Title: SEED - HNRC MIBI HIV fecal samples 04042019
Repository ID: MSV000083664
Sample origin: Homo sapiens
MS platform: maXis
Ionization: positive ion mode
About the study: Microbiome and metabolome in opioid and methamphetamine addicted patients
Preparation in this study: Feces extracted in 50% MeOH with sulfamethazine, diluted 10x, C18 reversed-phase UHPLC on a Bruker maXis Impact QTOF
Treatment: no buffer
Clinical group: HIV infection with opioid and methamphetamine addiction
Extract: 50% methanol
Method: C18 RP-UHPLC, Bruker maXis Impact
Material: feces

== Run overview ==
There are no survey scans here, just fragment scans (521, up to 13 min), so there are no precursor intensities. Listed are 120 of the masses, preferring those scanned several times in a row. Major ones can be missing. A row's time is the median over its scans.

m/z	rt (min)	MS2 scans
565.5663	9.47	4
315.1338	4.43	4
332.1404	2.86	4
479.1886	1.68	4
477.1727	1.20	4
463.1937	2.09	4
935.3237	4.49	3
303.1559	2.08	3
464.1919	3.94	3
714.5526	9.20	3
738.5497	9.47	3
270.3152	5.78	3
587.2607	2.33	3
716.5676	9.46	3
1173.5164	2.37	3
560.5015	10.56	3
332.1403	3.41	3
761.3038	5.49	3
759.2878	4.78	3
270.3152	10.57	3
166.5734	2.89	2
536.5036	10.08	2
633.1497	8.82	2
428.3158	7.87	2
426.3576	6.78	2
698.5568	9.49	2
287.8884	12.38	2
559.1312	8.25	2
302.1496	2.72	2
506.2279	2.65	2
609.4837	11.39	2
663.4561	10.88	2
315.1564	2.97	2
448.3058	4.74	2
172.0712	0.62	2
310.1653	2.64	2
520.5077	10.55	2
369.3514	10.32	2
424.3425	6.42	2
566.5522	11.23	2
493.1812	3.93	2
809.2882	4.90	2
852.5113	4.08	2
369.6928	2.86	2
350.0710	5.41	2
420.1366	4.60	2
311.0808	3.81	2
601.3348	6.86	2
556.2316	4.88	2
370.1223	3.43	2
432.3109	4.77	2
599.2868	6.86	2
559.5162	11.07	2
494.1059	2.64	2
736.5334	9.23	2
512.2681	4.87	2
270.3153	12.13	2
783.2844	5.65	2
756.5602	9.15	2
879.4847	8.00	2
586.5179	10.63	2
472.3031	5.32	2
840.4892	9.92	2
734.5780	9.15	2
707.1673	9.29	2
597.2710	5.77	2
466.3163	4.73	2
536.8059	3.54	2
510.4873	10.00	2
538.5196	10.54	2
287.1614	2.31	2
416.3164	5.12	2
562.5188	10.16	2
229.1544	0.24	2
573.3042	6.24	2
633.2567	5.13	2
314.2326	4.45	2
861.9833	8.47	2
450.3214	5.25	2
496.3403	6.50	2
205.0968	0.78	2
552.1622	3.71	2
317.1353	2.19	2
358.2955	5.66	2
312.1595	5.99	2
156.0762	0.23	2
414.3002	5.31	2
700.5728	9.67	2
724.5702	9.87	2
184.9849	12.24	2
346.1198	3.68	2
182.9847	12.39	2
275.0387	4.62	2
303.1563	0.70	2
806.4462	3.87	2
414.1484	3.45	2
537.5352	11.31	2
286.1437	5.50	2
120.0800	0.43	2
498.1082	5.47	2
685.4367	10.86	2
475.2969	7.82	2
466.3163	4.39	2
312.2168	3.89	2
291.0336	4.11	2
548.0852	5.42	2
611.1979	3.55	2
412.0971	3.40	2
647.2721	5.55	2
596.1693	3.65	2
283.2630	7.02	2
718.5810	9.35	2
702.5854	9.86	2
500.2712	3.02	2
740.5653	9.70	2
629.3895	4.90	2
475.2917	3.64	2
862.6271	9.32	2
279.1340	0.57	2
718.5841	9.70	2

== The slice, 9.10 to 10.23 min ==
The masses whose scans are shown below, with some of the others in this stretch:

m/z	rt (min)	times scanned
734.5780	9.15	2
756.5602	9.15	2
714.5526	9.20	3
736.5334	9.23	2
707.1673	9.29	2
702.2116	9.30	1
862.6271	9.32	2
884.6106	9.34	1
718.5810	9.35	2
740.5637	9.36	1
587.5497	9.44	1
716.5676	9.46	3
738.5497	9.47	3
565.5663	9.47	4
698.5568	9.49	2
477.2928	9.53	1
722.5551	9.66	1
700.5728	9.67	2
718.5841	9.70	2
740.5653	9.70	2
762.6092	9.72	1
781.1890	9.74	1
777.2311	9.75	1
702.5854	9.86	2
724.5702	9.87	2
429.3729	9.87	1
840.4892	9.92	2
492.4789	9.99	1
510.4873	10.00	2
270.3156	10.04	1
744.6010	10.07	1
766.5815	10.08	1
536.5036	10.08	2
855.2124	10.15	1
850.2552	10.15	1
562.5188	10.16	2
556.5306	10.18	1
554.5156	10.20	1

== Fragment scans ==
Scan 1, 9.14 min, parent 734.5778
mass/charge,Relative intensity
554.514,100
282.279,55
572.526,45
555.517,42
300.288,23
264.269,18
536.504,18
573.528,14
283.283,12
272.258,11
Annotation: Likely formula C40H79NO10 ([M+H]+, ion C40H80NO10+). (p = 0.99). Class: Sphingolipids.
Fragment ions:
- 272.258 C16H34NO2+
- 282.279 C18H36NO+
- 300.288 C18H38NO2+
- 536.504 C34H66NO3+
- 554.514 C34H68NO4+

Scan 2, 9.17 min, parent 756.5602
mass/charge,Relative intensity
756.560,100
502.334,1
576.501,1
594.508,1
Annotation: Comes out with scan 1, and the two masses fit one molecule, C40H79NO10, as [M+H]+ there and [M+Na]+ here. Likely the lipid HexCer 34:0;O4 (C40H79NO10, [M+Na]+). (p = 0.78).
Fragment ions:
- 594.508 C36H68NO5+
- 756.560 C40H79NNaO10+ (precursor)

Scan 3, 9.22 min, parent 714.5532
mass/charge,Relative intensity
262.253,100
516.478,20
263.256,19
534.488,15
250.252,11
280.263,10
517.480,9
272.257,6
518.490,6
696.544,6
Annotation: Tentatively the lipid HexCer 34:2;O3 (C40H75NO9, [M+H]+). (p = 0.53).
Fragment ions:
- 250.252 C17H32N+
- 262.253 C18H32N+
- 272.257 C16H34NO2+
- 280.263 C18H34NO+
- 516.478 C34H62NO2+
- 518.490 C34H64NO2+
- 534.488 C34H64NO3+

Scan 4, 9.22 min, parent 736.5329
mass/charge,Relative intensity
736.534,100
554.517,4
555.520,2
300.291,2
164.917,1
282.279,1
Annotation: Comes out with scan 3, and the two masses fit one molecule, C40H75NO9, as [M+H]+ there and [M+Na]+ here. So this ion is probably C40H75NNaO9+.

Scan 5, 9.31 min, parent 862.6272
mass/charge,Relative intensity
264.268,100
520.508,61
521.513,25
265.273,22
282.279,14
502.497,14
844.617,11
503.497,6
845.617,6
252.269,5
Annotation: Hex2Cer 18:1;O2/16:0, C46H87NO13, [M+H]+ (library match). Double-bond positions are not determined.
Fragment ions:
- 252.269 C17H34N+
- 264.268 C18H34N+
- 282.279 C18H36NO+
- 502.497 C34H64NO+
- 520.508 C34H66NO2+

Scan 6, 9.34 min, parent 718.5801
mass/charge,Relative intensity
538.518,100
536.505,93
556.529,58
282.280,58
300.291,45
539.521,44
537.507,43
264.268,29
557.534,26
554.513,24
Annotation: Likely formula C40H79NO9 ([M+H]+, ion C40H80NO9+).

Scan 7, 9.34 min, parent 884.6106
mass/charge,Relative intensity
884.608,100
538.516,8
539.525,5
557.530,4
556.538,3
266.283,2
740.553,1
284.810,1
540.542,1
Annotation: Comes out with scan 5, and together they fit one molecule, C46H87NO13, as [M+H]+ there and [M+Na]+ here. Likely the lipid Hex2Cer 34:1;O2 (C46H87NO13, [M+Na]+). Another ion of the same compound would help confirm this. (p = 0.73).
Fragment ions:
- 266.283 C18H36N+
- 538.516 C34H68NO3+
- 557.530 C38H69O2+
- 884.608 C46H87NNaO13+ (precursor)

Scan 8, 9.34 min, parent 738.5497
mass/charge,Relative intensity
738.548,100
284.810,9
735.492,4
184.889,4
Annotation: Composition C40H77NNaO9+; not identified further. Another ion of the same compound would help confirm this.

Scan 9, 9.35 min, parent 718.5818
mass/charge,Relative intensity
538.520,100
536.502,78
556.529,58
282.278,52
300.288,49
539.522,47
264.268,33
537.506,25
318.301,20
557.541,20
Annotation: Likely formula C40H79NO9 ([M+H]+, ion C40H80NO9+). (p = 0.97).
Fragment ions:
- 264.268 C18H34N+
- 282.278 C18H36NO+
- 300.288 C18H38NO2+
- 536.502 C34H66NO3+
- 538.520 C34H68NO3+
- 556.529 C34H70NO4+

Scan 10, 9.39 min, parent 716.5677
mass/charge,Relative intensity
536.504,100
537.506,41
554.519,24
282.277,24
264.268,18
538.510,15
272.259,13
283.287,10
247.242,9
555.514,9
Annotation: Likely formula C40H77NO9 ([M+H]+, ion C40H78NO9+). (p = 0.98).
Fragment ions:
- 247.242 C18H31+
- 264.268 C18H34N+
- 282.277 C18H36NO+
- 536.504 C34H66NO3+
- 555.514 C38H67O2+

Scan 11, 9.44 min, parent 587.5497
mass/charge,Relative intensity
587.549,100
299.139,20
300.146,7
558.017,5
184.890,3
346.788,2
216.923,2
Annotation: Composition C36H72N2NaO2+; not identified further. Another ion of the same compound would help confirm this.

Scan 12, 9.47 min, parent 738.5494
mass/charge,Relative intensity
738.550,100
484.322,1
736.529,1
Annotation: Appears at about the same time as scan 10, and the two masses fit one molecule, C40H77NO9, as [M+H]+ there and [M+Na]+ here. [M+Na]+ of HexCer 34:1;O3, C40H77NO9. Another ion of the same compound would help confirm this. (p = 0.92).
Fragment ions:
- 484.322 C24H47NNaO7+
- 738.550 C40H77NNaO9+ (precursor)

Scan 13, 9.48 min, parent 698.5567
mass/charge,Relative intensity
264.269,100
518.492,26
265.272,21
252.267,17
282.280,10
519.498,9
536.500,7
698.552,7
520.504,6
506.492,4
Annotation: Elutes with scan 10, and the two masses fit one molecule, C40H77NO9, as [M+H]+ there and [M+H-H2O]+ here. From this scan alone: HexCer 18:1;O2/16:1, C40H75NO8, [M+H]+; hexosylceramide by its class-specific fragments.
Fragment ions:
- 252.267 C17H34N+
- 264.269 C18H34N+
- 506.492 C33H64NO2+
- 518.492 C34H64NO2+
- 536.500 C34H66NO3+
- 698.552 C40H76NO8+ (precursor)

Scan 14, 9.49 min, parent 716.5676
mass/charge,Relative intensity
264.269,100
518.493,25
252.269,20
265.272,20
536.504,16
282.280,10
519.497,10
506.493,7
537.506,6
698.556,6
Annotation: Comes out with scan 12, and the two masses fit one molecule, C40H77NO9, as [M+Na]+ there and [M+H]+ here. That would make the ion C40H78NO9+.
Fragment ions:
- 252.269 C17H34N+
- 264.269 C18H34N+
- 506.493 C33H64NO2+
- 518.493 C34H64NO2+
- 536.504 C34H66NO3+
- 698.556 C40H76NO8+ (H2O lost)

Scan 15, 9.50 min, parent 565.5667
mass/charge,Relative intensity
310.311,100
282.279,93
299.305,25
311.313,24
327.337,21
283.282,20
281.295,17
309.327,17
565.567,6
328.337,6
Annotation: Tentative composition C36H73N2O2+. The call may need more than this one scan.

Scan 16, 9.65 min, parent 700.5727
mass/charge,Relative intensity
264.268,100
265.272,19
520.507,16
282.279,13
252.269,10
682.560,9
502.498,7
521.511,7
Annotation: Level 3: HexCer 18:1;O2/16:0 | C40H77NO8 | [M+H]+. Double-bond positions are not determined.
Fragment ions:
- 252.269 C17H34N+
- 264.268 C18H34N+
- 282.279 C18H36NO+
- 502.498 C34H64NO+
- 520.507 C34H66NO2+
- 682.560 C40H76NO7+ (H2O lost)

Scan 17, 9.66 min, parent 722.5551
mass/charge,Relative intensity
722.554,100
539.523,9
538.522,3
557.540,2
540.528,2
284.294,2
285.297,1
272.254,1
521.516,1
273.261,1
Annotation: Appears at about the same time as scan 16, and the two masses fit one molecule, C40H77NO8, as [M+H]+ there and [M+Na]+ here. Tentatively the lipid HexCer 34:1;O2 (C40H77NO8, [M+Na]+). Another ion of the same compound would help confirm this. (p = 0.58).
Fragment ions:
- 284.294 C18H38NO+
- 722.554 C40H77NNaO8+ (precursor)

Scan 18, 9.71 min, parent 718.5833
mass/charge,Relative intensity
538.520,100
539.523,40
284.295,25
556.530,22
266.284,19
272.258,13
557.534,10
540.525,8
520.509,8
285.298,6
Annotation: Likely the lipid HexCer 34:0;O3 (C40H79NO9, [M+H]+). (p = 0.77).
Fragment ions:
- 266.284 C18H36N+
- 272.258 C16H34NO2+
- 520.509 C34H66NO2+
- 538.520 C34H68NO3+
- 556.530 C34H70NO4+

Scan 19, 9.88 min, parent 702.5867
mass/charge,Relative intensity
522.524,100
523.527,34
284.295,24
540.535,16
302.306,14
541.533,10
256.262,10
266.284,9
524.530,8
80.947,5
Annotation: Tentatively the lipid HexCer 34:0;O2 (C40H79NO8, [M+H]+). (p = 0.63).
Fragment ions:
- 256.262 C16H34NO+
- 266.284 C18H36N+
- 284.295 C18H38NO+
- 302.306 C18H40NO2+
- 522.524 C34H68NO2+
- 540.535 C34H70NO3+
- 541.533 C38H69O+

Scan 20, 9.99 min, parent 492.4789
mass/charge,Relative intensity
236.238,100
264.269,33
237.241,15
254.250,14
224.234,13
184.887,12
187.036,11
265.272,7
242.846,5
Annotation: Cer 32:1;O2, C32H63NO3, [M+H-H2O]+; ceramide by its class-specific fragments. Only the total of carbons and double bonds is known.

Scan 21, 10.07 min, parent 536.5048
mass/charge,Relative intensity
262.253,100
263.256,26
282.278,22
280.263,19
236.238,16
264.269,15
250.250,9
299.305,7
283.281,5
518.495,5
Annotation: Tentative composition C34H66NO3+. Another ion of the same compound would help confirm this. (p = 0.57).
Fragment ions:
- 262.253 C18H32N+
- 280.263 C18H34NO+
- 282.278 C18H36NO+

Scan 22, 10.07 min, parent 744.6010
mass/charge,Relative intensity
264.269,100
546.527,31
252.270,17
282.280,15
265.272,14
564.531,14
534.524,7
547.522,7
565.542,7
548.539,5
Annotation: Tentatively the lipid HexCer 36:1;O3 (C42H81NO9, [M+H]+). (p = 0.60).
Fragment ions:
- 264.269 C18H34N+
- 534.524 C35H68NO2+
- 547.522 C40H67+
- 548.539 C36H70NO2+
- 564.531 C36H70NO3+

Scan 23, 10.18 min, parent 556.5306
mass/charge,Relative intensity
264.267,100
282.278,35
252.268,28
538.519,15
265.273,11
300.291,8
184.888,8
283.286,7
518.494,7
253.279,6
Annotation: Tentatively the lipid Cer 34:0;O3 (C34H69NO4, [M+H]+). (p = 0.58).
Fragment ions:
- 252.268 C17H34N+
- 264.267 C18H34N+
- 282.278 C18H36NO+
- 538.519 C34H68NO3+ (H2O lost)

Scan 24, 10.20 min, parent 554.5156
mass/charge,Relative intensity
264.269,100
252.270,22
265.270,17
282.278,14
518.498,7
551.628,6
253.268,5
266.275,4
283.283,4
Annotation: Tentative composition C34H68NO4+. This scan alone may not settle the call. (p = 0.51).
Fragment ions:
- 264.269 C18H34N+
- 282.278 C18H36NO+

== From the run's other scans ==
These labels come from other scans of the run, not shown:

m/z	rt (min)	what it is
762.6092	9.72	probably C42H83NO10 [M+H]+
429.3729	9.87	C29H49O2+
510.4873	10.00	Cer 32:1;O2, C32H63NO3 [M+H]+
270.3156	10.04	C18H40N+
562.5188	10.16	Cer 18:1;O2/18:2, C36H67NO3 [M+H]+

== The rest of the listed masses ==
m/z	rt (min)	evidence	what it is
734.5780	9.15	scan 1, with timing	probably [M+H]+ of the molecule that gives 756.5602 (likely HexCer 34:0;O4)
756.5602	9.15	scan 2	likely HexCer 34:0;O4, C40H79NO10 [M+Na]+
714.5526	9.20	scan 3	tentatively HexCer 34:2;O3, C40H75NO9 [M+H]+
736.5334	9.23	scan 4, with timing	probably [M+Na]+ of the molecule that gives 714.5526 (tentatively HexCer 34:2;O3)
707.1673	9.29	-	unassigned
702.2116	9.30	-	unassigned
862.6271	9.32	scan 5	putatively Hex2Cer 18:1;O2/16:0, C46H87NO13 [M+H]+
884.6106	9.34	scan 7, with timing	probably [M+Na]+ of the molecule that gives 862.6271 (putatively Hex2Cer 18:1;O2/16:0)
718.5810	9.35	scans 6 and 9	probably C40H79NO9 [M+H]+
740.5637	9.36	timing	probably [M+Na]+ of the molecule that gives 718.5810 (C40H79NO9)
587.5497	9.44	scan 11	probably C36H72N2NaO2+
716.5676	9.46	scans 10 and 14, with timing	probably [M+H]+ of the molecule that gives 738.5497 (likely HexCer 34:1;O3)
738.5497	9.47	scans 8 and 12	likely HexCer 34:1;O3, C40H77NO9 [M+Na]+
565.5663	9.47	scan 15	tentatively C36H73N2O2+
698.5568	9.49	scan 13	HexCer 18:1;O2/16:1, C40H75NO8 [M+H]+
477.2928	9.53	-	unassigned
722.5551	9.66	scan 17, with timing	probably [M+Na]+ of the molecule that gives 700.5728 (HexCer 18:1;O2/16:0)
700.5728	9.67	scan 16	HexCer 18:1;O2/16:0, C40H77NO8 [M+H]+
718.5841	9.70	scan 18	likely HexCer 34:0;O3, C40H79NO9 [M+H]+
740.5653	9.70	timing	probably [M+Na]+ of the molecule that gives 718.5841 (likely HexCer 34:0;O3)
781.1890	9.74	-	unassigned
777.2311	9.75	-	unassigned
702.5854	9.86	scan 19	tentatively HexCer 34:0;O2, C40H79NO8 [M+H]+
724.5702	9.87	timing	probably [M+Na]+ of the molecule that gives 702.5854 (tentatively HexCer 34:0;O2)
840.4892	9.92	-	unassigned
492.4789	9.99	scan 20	Cer 32:1;O2, C32H63NO3 [M+H-H2O]+
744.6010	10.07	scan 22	tentatively HexCer 36:1;O3, C42H81NO9 [M+H]+
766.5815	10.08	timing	probably [M+Na]+ of the molecule that gives 744.6010 (tentatively HexCer 36:1;O3)
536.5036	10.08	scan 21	tentatively C34H66NO3+
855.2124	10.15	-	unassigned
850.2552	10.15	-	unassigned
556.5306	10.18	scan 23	tentatively Cer 34:0;O3, C34H69NO4 [M+H]+
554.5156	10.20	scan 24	tentatively C34H68NO4+

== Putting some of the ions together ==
- At 9.15 min, 2 masses probably come from one molecule, likely HexCer 34:0;O4 (C40H79NO10): 756.5602 [M+Na]+ and 734.5780 [M+H]+.
- At 9.20 min, 2 masses probably come from one molecule, tentatively HexCer 34:2;O3 (C40H75NO9): 714.5526 [M+H]+ and 736.5334 [M+Na]+.
- At 9.32 min, 2 masses probably come from one molecule, putatively Hex2Cer 18:1;O2/16:0 (C46H87NO13): 862.6271 [M+H]+ and 884.6106 [M+Na]+.
- At 9.35 min, 2 masses probably come from one molecule, C40H79NO9: 718.5810 [M+H]+ and 740.5637 [M+Na]+.
- At 9.47 min, 2 masses probably come from one molecule, likely HexCer 34:1;O3 (C40H77NO9): 738.5497 [M+Na]+ and 716.5676 [M+H]+.
- At 9.67 min, 2 masses probably come from one molecule, HexCer 18:1;O2/16:0 (C40H77NO8): 700.5728 [M+H]+ and 722.5551 [M+Na]+.
- At 9.70 min, 2 masses probably come from one molecule, likely HexCer 34:0;O3 (C40H79NO9): 718.5841 [M+H]+ and 740.5653 [M+Na]+.
- At 9.86 min, 2 masses probably come from one molecule, tentatively HexCer 34:0;O2 (C40H79NO8): 702.5854 [M+H]+ and 724.5702 [M+Na]+.
- At 10.07 min, 2 masses probably come from one molecule, tentatively HexCer 36:1;O3 (C42H81NO9): 744.6010 [M+H]+ and 766.5815 [M+Na]+.